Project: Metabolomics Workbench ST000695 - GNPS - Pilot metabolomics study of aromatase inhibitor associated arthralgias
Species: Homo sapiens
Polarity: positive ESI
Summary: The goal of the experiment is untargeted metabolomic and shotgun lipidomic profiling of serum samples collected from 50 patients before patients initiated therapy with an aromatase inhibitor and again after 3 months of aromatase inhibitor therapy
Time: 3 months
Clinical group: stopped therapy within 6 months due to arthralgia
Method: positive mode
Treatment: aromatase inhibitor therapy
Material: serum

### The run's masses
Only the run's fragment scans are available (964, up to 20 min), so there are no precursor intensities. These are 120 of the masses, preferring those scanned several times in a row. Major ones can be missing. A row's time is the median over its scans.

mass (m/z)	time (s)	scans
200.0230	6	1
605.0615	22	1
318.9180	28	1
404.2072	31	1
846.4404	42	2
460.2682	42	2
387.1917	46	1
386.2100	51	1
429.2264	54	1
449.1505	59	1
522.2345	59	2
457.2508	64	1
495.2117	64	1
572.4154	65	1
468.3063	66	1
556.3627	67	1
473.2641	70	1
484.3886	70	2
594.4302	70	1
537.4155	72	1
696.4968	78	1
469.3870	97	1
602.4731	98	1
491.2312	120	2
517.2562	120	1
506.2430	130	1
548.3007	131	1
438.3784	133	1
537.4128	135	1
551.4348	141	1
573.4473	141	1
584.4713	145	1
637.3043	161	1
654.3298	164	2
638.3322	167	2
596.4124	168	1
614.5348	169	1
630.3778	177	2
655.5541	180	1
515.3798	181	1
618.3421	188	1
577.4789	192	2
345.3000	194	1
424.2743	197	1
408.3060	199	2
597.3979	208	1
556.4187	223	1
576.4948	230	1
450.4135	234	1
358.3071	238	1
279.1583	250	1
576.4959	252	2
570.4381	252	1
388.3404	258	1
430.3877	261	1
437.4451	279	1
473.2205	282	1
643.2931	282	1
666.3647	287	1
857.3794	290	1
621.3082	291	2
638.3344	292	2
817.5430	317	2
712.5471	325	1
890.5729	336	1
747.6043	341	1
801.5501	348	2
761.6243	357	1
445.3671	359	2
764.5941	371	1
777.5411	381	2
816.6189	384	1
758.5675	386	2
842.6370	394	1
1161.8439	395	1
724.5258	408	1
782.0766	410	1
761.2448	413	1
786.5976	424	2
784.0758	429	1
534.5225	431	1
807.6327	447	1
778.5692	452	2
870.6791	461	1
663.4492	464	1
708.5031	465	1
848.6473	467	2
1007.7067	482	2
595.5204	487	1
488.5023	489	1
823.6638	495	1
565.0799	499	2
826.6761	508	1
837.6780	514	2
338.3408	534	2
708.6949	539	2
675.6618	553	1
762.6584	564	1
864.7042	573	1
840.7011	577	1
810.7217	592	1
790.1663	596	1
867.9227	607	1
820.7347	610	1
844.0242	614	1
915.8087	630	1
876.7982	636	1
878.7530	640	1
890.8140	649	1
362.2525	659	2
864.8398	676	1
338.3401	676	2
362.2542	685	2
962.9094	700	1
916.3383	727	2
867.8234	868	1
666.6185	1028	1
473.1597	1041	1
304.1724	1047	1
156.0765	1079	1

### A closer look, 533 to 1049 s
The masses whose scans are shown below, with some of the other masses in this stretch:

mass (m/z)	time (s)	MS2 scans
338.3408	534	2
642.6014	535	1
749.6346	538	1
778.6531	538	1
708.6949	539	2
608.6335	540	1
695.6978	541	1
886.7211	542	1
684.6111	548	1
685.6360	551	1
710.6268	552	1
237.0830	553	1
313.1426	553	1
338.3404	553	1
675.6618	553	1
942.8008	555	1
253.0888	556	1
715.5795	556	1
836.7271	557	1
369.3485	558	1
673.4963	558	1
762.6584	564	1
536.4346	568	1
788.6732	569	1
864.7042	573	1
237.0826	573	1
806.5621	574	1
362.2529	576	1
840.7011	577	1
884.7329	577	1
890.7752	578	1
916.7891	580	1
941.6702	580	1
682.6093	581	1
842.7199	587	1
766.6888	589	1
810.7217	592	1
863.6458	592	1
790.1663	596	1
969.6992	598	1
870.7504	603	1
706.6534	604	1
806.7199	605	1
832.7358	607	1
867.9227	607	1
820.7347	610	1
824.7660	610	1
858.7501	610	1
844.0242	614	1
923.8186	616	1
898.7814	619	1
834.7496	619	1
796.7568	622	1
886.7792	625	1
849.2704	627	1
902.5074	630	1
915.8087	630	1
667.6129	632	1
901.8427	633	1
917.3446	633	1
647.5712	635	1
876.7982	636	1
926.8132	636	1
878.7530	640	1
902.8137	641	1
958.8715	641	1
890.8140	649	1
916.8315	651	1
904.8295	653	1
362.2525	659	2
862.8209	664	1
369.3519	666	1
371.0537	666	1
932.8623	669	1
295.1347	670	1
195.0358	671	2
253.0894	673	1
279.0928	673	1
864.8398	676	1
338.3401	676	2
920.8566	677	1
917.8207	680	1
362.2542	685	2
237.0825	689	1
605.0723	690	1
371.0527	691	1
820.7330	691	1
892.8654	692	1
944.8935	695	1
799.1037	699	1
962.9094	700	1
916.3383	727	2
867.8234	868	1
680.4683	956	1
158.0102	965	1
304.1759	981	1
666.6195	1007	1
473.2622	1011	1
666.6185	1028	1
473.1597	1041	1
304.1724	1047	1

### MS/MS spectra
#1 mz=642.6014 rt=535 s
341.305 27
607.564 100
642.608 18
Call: Best ion formula, uncertain: C39H80NO5+.
Peak assignments:
  m/z 341.305 C21H41O3+
  m/z 607.564 C39H75O4+
  m/z 642.608 precursor

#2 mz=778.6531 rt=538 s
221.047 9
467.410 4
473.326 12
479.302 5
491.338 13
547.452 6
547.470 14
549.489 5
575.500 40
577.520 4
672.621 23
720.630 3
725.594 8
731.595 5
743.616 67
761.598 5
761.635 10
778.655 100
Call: Best ion formula, uncertain: C47H88NO7+. The call may need more than this one scan.

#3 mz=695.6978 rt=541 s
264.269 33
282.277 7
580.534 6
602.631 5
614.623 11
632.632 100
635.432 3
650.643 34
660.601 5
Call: Best ion formula, uncertain: C44H91N2O3+. Confidence 0.69.
Peak assignments:
  m/z 264.269 C18H34N+
  m/z 614.623 C42H80NO+
  m/z 632.632 C42H82NO2+
  m/z 650.643 C42H84NO3+

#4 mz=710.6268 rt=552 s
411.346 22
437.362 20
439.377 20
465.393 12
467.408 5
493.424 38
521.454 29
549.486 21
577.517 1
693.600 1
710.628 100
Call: [M+NH4]+ of TG 40:1, C43H80O6 (rule-based lipid annotation).
Peak assignments:
  m/z 411.346 C25H47O4+
  m/z 437.362 C27H49O4+
  m/z 439.377 C27H51O4+
  m/z 465.393 C29H53O4+
  m/z 467.408 C29H55O4+
  m/z 493.424 C31H57O4+
  m/z 549.486 C35H65O4+
  m/z 710.628 precursor

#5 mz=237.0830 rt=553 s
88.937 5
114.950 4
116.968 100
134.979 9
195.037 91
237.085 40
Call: Reads as inorganic or metal-containing ion. Confidence 0.93.

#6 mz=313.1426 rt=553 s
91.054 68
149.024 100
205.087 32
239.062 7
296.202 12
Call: [M+H]+ of C19H20O4; probably Benzyl butyl phthalate, CCCCOC(=O)c1ccccc1C(=O)OCc1ccccc1 or a near isomer. Confidence 0.81. Likely class: Benzene and substituted derivatives.
Structure candidates for C19H20O4 [M+H]+, most likely first:
  Benzyl butyl phthalate, CCCCOC(=O)c1ccccc1C(=O)OCc1ccccc1 (0.45)
  none of these (0.55)
Peak assignments:
  m/z 91.054 C7H7+
  m/z 149.024 C8H5O3+
  m/z 205.087 C12H13O3+

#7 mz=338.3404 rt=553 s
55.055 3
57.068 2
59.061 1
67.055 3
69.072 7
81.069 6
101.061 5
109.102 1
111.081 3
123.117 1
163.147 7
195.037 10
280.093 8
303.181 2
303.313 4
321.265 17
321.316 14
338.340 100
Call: Best ion formula, uncertain: C22H44NO+.

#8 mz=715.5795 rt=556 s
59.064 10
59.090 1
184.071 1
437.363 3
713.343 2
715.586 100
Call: Appears at about the same time as scan 4, and together they fit one molecule, C43H80O6, as [M+NH4]+ there and [M+Na]+ here. So this ion is probably C43H80NaO6+.

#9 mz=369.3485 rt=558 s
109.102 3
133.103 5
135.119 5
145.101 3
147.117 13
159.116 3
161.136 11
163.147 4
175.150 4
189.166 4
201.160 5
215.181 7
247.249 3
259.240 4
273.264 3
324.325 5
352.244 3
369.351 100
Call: Best ion formula, uncertain: C27H45+. This scan alone may not settle the call.

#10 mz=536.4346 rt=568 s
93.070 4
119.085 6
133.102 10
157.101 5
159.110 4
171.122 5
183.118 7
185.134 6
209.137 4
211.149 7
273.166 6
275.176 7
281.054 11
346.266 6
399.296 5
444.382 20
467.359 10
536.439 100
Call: Fragments with one fitting formula: 157.101 C12H13+, 133.102 C10H13+, 93.070 C7H9+.

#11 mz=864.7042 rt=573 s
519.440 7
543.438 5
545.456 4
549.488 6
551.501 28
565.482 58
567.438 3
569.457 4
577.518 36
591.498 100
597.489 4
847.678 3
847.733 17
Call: Best ion formula, uncertain: C55H94NO6+.
Peak assignments:
  m/z 519.440 C33H59O4+
  m/z 545.456 C35H61O4+
  m/z 549.488 C35H65O4+
  m/z 551.501 C35H67O4+
  m/z 565.482 C35H65O5+
  m/z 577.518 C37H69O4+
  m/z 591.498 C37H67O5+
  m/z 597.489 C39H65O4+

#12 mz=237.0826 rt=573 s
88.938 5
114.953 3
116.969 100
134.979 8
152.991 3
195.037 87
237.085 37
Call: Reads as inorganic or metal-containing ion. Confidence 0.93.

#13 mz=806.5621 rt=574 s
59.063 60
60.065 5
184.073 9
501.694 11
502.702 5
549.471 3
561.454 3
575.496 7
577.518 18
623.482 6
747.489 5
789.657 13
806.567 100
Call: Best ion formula, uncertain: C46H81NO8P+.

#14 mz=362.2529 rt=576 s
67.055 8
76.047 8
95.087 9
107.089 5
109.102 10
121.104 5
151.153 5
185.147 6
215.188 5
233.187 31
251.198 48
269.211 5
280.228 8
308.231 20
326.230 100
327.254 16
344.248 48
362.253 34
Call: Best ion formula, uncertain: C18H36NO6+. This scan alone may not settle the call.

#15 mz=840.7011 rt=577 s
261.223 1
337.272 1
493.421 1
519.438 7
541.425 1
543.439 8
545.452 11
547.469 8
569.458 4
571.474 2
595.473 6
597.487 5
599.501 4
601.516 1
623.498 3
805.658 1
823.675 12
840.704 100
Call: The ion is C53H94NO6+.

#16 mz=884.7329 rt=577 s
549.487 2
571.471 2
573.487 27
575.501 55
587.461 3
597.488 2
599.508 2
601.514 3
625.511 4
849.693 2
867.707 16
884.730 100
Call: Best ion formula, uncertain: C55H98NO7+.
Peak assignments:
  m/z 571.471 C37H63O4+
  m/z 573.487 C37H65O4+
  m/z 575.501 C37H67O4+
  m/z 599.508 C39H67O4+
  m/z 867.707 C55H95O7+
  m/z 884.730 precursor

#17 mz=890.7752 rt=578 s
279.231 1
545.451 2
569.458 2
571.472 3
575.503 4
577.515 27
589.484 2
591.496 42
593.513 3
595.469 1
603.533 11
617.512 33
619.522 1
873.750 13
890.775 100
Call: Precursor ion composition C55H104NO7+; no structure assigned.
Peak assignments:
  m/z 575.503 C37H67O4+
  m/z 589.484 C37H65O5+
  m/z 591.496 C37H67O5+
  m/z 593.513 C37H69O5+
  m/z 603.533 C39H71O4+
  m/z 617.512 C39H69O5+
  m/z 890.775 precursor

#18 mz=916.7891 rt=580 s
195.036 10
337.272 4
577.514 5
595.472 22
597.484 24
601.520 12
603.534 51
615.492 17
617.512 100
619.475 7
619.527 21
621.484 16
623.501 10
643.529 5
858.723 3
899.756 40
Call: C57H106NO7+; most likely C57H102O7 as [M+NH4]+. No structure assigned. Confidence 0.97. Likely class: Glycerolipids.
Peak assignments:
  m/z 601.520 C39H69O4+
  m/z 603.534 C39H71O4+
  m/z 617.512 C39H69O5+
  m/z 619.527 C39H71O5+
  m/z 643.529 C41H71O5+

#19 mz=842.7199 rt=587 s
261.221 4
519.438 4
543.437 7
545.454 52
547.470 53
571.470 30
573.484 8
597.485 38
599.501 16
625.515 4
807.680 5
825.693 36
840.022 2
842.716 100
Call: triacylglycerol; TG 50:5; C53H92O6; [M+NH4]+.
Peak assignments:
  m/z 261.221 C18H29O+
  m/z 545.454 C35H61O4+
  m/z 547.470 C35H63O4+
  m/z 571.470 C37H63O4+
  m/z 825.693 C53H93O6+
  m/z 842.716 precursor

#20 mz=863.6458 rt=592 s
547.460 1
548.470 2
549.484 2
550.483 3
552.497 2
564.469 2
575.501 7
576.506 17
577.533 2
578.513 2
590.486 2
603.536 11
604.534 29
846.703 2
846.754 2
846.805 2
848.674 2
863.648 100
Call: Appears at about the same time as scan 19, and the two masses fit one molecule, C53H92O6, as [M+NH4]+ there and [M+K]+ here. That would make the ion C53H92KO6+.
Peak assignments:
  m/z 549.484 C37H66K+
  m/z 575.501 C37H67O4+
  m/z 576.506 C39H69K+•
  m/z 603.536 C39H71O4+
  m/z 604.534 C41H73K+•
  m/z 863.648 precursor

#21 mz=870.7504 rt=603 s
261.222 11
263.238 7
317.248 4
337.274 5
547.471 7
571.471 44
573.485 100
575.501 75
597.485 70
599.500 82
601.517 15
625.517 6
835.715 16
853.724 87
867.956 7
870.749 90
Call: Formula only (level 4): ion C55H100NO6+; adduct uncertain.
Peak assignments:
  m/z 261.222 C18H29O+
  m/z 263.238 C18H31O+
  m/z 337.274 C21H37O3+
  m/z 547.471 C35H63O4+
  m/z 571.471 C37H63O4+
  m/z 597.485 C39H65O4+
  m/z 601.517 C39H69O4+
  m/z 625.517 C41H69O4+
  m/z 835.715 C55H95O5+
  m/z 870.749 precursor

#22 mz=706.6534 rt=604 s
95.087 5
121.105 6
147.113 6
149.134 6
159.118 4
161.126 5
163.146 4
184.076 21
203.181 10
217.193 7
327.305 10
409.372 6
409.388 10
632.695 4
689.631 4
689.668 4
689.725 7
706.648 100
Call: Neutral losses: NH3 to 689.631. Fragments with one fitting formula: 159.118 C12H15+, 95.087 C7H11+.

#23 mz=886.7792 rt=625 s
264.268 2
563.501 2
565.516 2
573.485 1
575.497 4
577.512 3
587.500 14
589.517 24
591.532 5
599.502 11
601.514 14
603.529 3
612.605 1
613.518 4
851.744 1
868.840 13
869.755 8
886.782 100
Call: The ion is C56H104NO6+.

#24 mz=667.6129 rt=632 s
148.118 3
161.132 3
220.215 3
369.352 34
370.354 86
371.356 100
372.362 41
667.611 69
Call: Tentative formulas, best first: C44H79N2O2+, score 0.61.

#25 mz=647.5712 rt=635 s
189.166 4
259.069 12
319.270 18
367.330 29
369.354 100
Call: Probably CE 18:3, C45H74O2, as [M+H]+. Confidence 0.78.
Peak assignments:
  m/z 369.354 C27H45+

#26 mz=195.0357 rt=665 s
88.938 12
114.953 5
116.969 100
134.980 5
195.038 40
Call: Reads as inorganic or metal-containing ion. Confidence 0.80.

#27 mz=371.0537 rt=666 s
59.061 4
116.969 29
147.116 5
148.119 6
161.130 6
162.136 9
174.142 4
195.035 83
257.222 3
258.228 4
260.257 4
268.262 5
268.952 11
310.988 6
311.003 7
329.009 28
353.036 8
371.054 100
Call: Reads as metal adduct ion. This scan alone may not settle the call. Confidence 0.75.

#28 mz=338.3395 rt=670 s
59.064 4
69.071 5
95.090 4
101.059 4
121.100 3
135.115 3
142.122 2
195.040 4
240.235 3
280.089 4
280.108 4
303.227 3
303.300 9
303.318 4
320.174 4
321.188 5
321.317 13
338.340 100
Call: Probably FA 22:1 amide, C22H43NO, as [M+H]+.

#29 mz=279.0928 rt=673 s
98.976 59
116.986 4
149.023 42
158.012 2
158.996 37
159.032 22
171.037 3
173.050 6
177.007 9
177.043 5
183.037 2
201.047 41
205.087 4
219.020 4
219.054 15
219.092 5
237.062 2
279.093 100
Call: The ion is C18H16OP+. Some main peaks are unassigned, so the spectrum may be mixed.

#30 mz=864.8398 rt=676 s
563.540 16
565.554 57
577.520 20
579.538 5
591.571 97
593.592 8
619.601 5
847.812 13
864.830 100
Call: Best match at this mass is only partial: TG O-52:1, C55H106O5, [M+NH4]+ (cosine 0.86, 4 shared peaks).

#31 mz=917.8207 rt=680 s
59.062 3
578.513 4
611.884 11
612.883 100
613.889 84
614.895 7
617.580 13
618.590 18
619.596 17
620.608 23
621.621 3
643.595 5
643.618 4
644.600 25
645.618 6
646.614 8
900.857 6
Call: Best ion formula, uncertain: C57H109N2O6+. This ion alone may not settle the call.

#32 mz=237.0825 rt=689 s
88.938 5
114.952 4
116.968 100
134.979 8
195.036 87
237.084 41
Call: Reads as inorganic or metal-containing ion. Confidence 0.93.

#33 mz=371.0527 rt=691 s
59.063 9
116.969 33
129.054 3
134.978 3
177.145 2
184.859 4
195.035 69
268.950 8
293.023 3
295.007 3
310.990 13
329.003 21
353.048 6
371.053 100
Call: Reads as metal adduct ion. Confidence 0.78.

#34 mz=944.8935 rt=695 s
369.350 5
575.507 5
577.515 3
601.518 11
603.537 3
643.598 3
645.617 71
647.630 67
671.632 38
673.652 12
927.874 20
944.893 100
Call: Neutral losses: NH3 to 927.874. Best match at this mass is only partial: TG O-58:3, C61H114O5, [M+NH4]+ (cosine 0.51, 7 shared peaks).

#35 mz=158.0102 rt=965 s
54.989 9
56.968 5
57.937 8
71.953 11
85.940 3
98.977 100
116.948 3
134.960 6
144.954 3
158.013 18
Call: Reads as inorganic or metal-containing ion. Confidence 0.80.

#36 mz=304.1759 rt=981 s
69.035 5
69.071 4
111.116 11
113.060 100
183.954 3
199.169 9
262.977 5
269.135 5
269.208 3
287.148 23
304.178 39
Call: [M+NH4]+ of C14H22O6; best candidate, uncertain: C=C(C)C(=O)OCCOCCOCCOC(=O)C(=C)C. Confidence 0.67. Likely class: Carboxylic acids and derivatives.
Structure candidates for C14H22O6 [M+NH4]+, most likely first:
  C=C(C)C(=O)OCCOCCOCCOC(=O)C(=C)C (0.67)
  none of these (0.33)
Peak assignments:
  m/z 111.116 C8H15+
  m/z 113.060 C6H9O2+
  m/z 199.169 C12H23O2+
  m/z 287.148 C14H23O6+
  m/z 304.178 precursor

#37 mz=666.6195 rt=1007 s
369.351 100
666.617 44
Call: Probably CE 18:2, C45H76O2, as [M+NH4]+. This scan alone may not settle the call. Confidence 0.75.
Peak assignments:
  m/z 369.351 C27H45+
  m/z 666.617 precursor

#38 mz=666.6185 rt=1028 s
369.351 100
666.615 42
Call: [M+NH4]+ of CE 18:2, C45H76O2. Confidence 0.91.
Peak assignments:
  m/z 369.351 C27H45+
  m/z 666.615 precursor

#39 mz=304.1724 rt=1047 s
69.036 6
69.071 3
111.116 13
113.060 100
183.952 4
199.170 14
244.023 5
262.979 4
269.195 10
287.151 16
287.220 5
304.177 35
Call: Tentative formulas, best first: C14H26NO6+, score 0.59. Top candidate: [M+H]+ of C14H25NO6. Under C14H26NO6+: assigned ions: 287.151 C14H23O6+, 199.170 C12H23O2+, 113.060 C6H9O2+.

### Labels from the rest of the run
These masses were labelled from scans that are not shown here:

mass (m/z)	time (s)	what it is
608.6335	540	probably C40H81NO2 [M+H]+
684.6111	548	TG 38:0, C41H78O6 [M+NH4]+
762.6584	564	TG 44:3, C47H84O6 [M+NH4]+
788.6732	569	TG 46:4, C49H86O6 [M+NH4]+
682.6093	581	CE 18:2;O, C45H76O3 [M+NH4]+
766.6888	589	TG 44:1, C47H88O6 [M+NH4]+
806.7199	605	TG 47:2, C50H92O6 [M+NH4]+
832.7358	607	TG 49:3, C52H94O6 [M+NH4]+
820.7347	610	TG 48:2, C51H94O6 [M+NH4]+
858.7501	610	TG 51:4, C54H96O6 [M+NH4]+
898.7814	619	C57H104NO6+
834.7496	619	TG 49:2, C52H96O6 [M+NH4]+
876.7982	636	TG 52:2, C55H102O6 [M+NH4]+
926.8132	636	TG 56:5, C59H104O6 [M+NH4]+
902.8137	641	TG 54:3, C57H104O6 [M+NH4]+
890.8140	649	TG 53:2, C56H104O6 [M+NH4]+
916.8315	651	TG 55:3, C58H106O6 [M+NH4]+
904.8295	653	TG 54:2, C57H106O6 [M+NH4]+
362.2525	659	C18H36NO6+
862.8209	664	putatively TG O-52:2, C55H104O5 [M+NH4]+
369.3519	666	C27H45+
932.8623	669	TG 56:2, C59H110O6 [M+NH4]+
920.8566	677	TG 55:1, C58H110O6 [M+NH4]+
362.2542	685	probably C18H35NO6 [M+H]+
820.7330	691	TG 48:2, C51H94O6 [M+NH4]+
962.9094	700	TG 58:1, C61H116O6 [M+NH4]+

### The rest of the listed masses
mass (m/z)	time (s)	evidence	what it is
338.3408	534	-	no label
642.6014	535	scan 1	tentatively C39H80NO5+
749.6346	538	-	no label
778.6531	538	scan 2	tentatively C47H88NO7+
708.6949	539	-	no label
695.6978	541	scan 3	tentatively C44H91N2O3+
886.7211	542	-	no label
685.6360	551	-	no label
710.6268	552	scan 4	TG 40:1, C43H80O6 [M+NH4]+
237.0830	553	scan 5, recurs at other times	probably an inorganic or metal-containing ion (perhaps background, or a peak's tail)
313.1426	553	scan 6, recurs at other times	likely Benzyl butyl phthalate or an isomer, C19H20O4 [M+H]+, usually a lab contaminant (perhaps background, or a peak's tail)
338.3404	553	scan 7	tentatively C22H44NO+
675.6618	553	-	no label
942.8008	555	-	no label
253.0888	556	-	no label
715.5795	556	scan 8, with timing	probably [M+Na]+ of the molecule that gives 710.6268 (TG 40:1)
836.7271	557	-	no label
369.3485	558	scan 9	tentatively C27H45+
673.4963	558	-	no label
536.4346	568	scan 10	no label
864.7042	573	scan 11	tentatively C55H94NO6+
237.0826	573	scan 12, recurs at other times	probably an inorganic or metal-containing ion (perhaps background, or a peak's tail)
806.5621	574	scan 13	tentatively C46H81NO8P+
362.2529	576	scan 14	tentatively C18H36NO6+
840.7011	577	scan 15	probably C53H94NO6+
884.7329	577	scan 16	tentatively C55H98NO7+
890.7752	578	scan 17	C55H104NO7+
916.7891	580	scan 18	probably C57H102O7 [M+NH4]+
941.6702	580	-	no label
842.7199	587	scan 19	TG 50:5, C53H92O6 [M+NH4]+
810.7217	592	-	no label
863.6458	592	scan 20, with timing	probably [M+K]+ of the molecule that gives 842.7199 (TG 50:5)
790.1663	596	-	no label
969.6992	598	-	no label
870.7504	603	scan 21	C55H100NO6+
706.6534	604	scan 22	no label
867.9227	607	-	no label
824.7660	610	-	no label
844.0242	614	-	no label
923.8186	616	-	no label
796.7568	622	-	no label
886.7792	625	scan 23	probably C56H104NO6+
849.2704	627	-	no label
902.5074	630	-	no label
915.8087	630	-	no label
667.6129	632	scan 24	no label
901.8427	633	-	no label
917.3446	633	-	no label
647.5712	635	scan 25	likely CE 18:3, C45H74O2 [M+H]+
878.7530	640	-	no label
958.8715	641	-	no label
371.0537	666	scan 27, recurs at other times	probably a metal adduct ion (perhaps background, or a peak's tail)
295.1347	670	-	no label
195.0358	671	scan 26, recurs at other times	probably an inorganic or metal-containing ion (perhaps background, or a peak's tail)
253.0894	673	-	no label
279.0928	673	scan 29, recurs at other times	probably C18H16OP+ (the spectrum may be mixed) (perhaps background, or a peak's tail)
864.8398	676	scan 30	no label
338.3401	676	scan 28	likely FA 22:1 amide, C22H43NO [M+H]+, usually a lab contaminant
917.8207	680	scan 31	tentatively C57H109N2O6+
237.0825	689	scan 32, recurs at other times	probably an inorganic or metal-containing ion (perhaps background, or a peak's tail)
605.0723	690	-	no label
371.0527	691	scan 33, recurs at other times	probably a metal adduct ion (perhaps background, or a peak's tail)
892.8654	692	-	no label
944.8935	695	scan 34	no label
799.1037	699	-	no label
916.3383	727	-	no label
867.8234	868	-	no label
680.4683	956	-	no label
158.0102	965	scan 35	probably an inorganic or metal-containing ion
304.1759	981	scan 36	tentatively C=C(C)C(=O)OCCOCCOCCOC(=O)C(=C)C, C14H22O6 [M+NH4]+, usually a lab contaminant
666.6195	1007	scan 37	likely CE 18:2, C45H76O2 [M+NH4]+
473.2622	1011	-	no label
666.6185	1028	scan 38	CE 18:2, C45H76O2 [M+NH4]+
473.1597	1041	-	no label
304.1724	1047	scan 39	no label

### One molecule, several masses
- At 552 s, 2 masses probably come from one molecule, TG 40:1 (C43H80O6): 710.6268 [M+NH4]+ and 715.5795 [M+Na]+.
- At 587 s, 2 masses probably come from one molecule, TG 50:5 (C53H92O6): 842.7199 [M+NH4]+ and 863.6458 [M+K]+.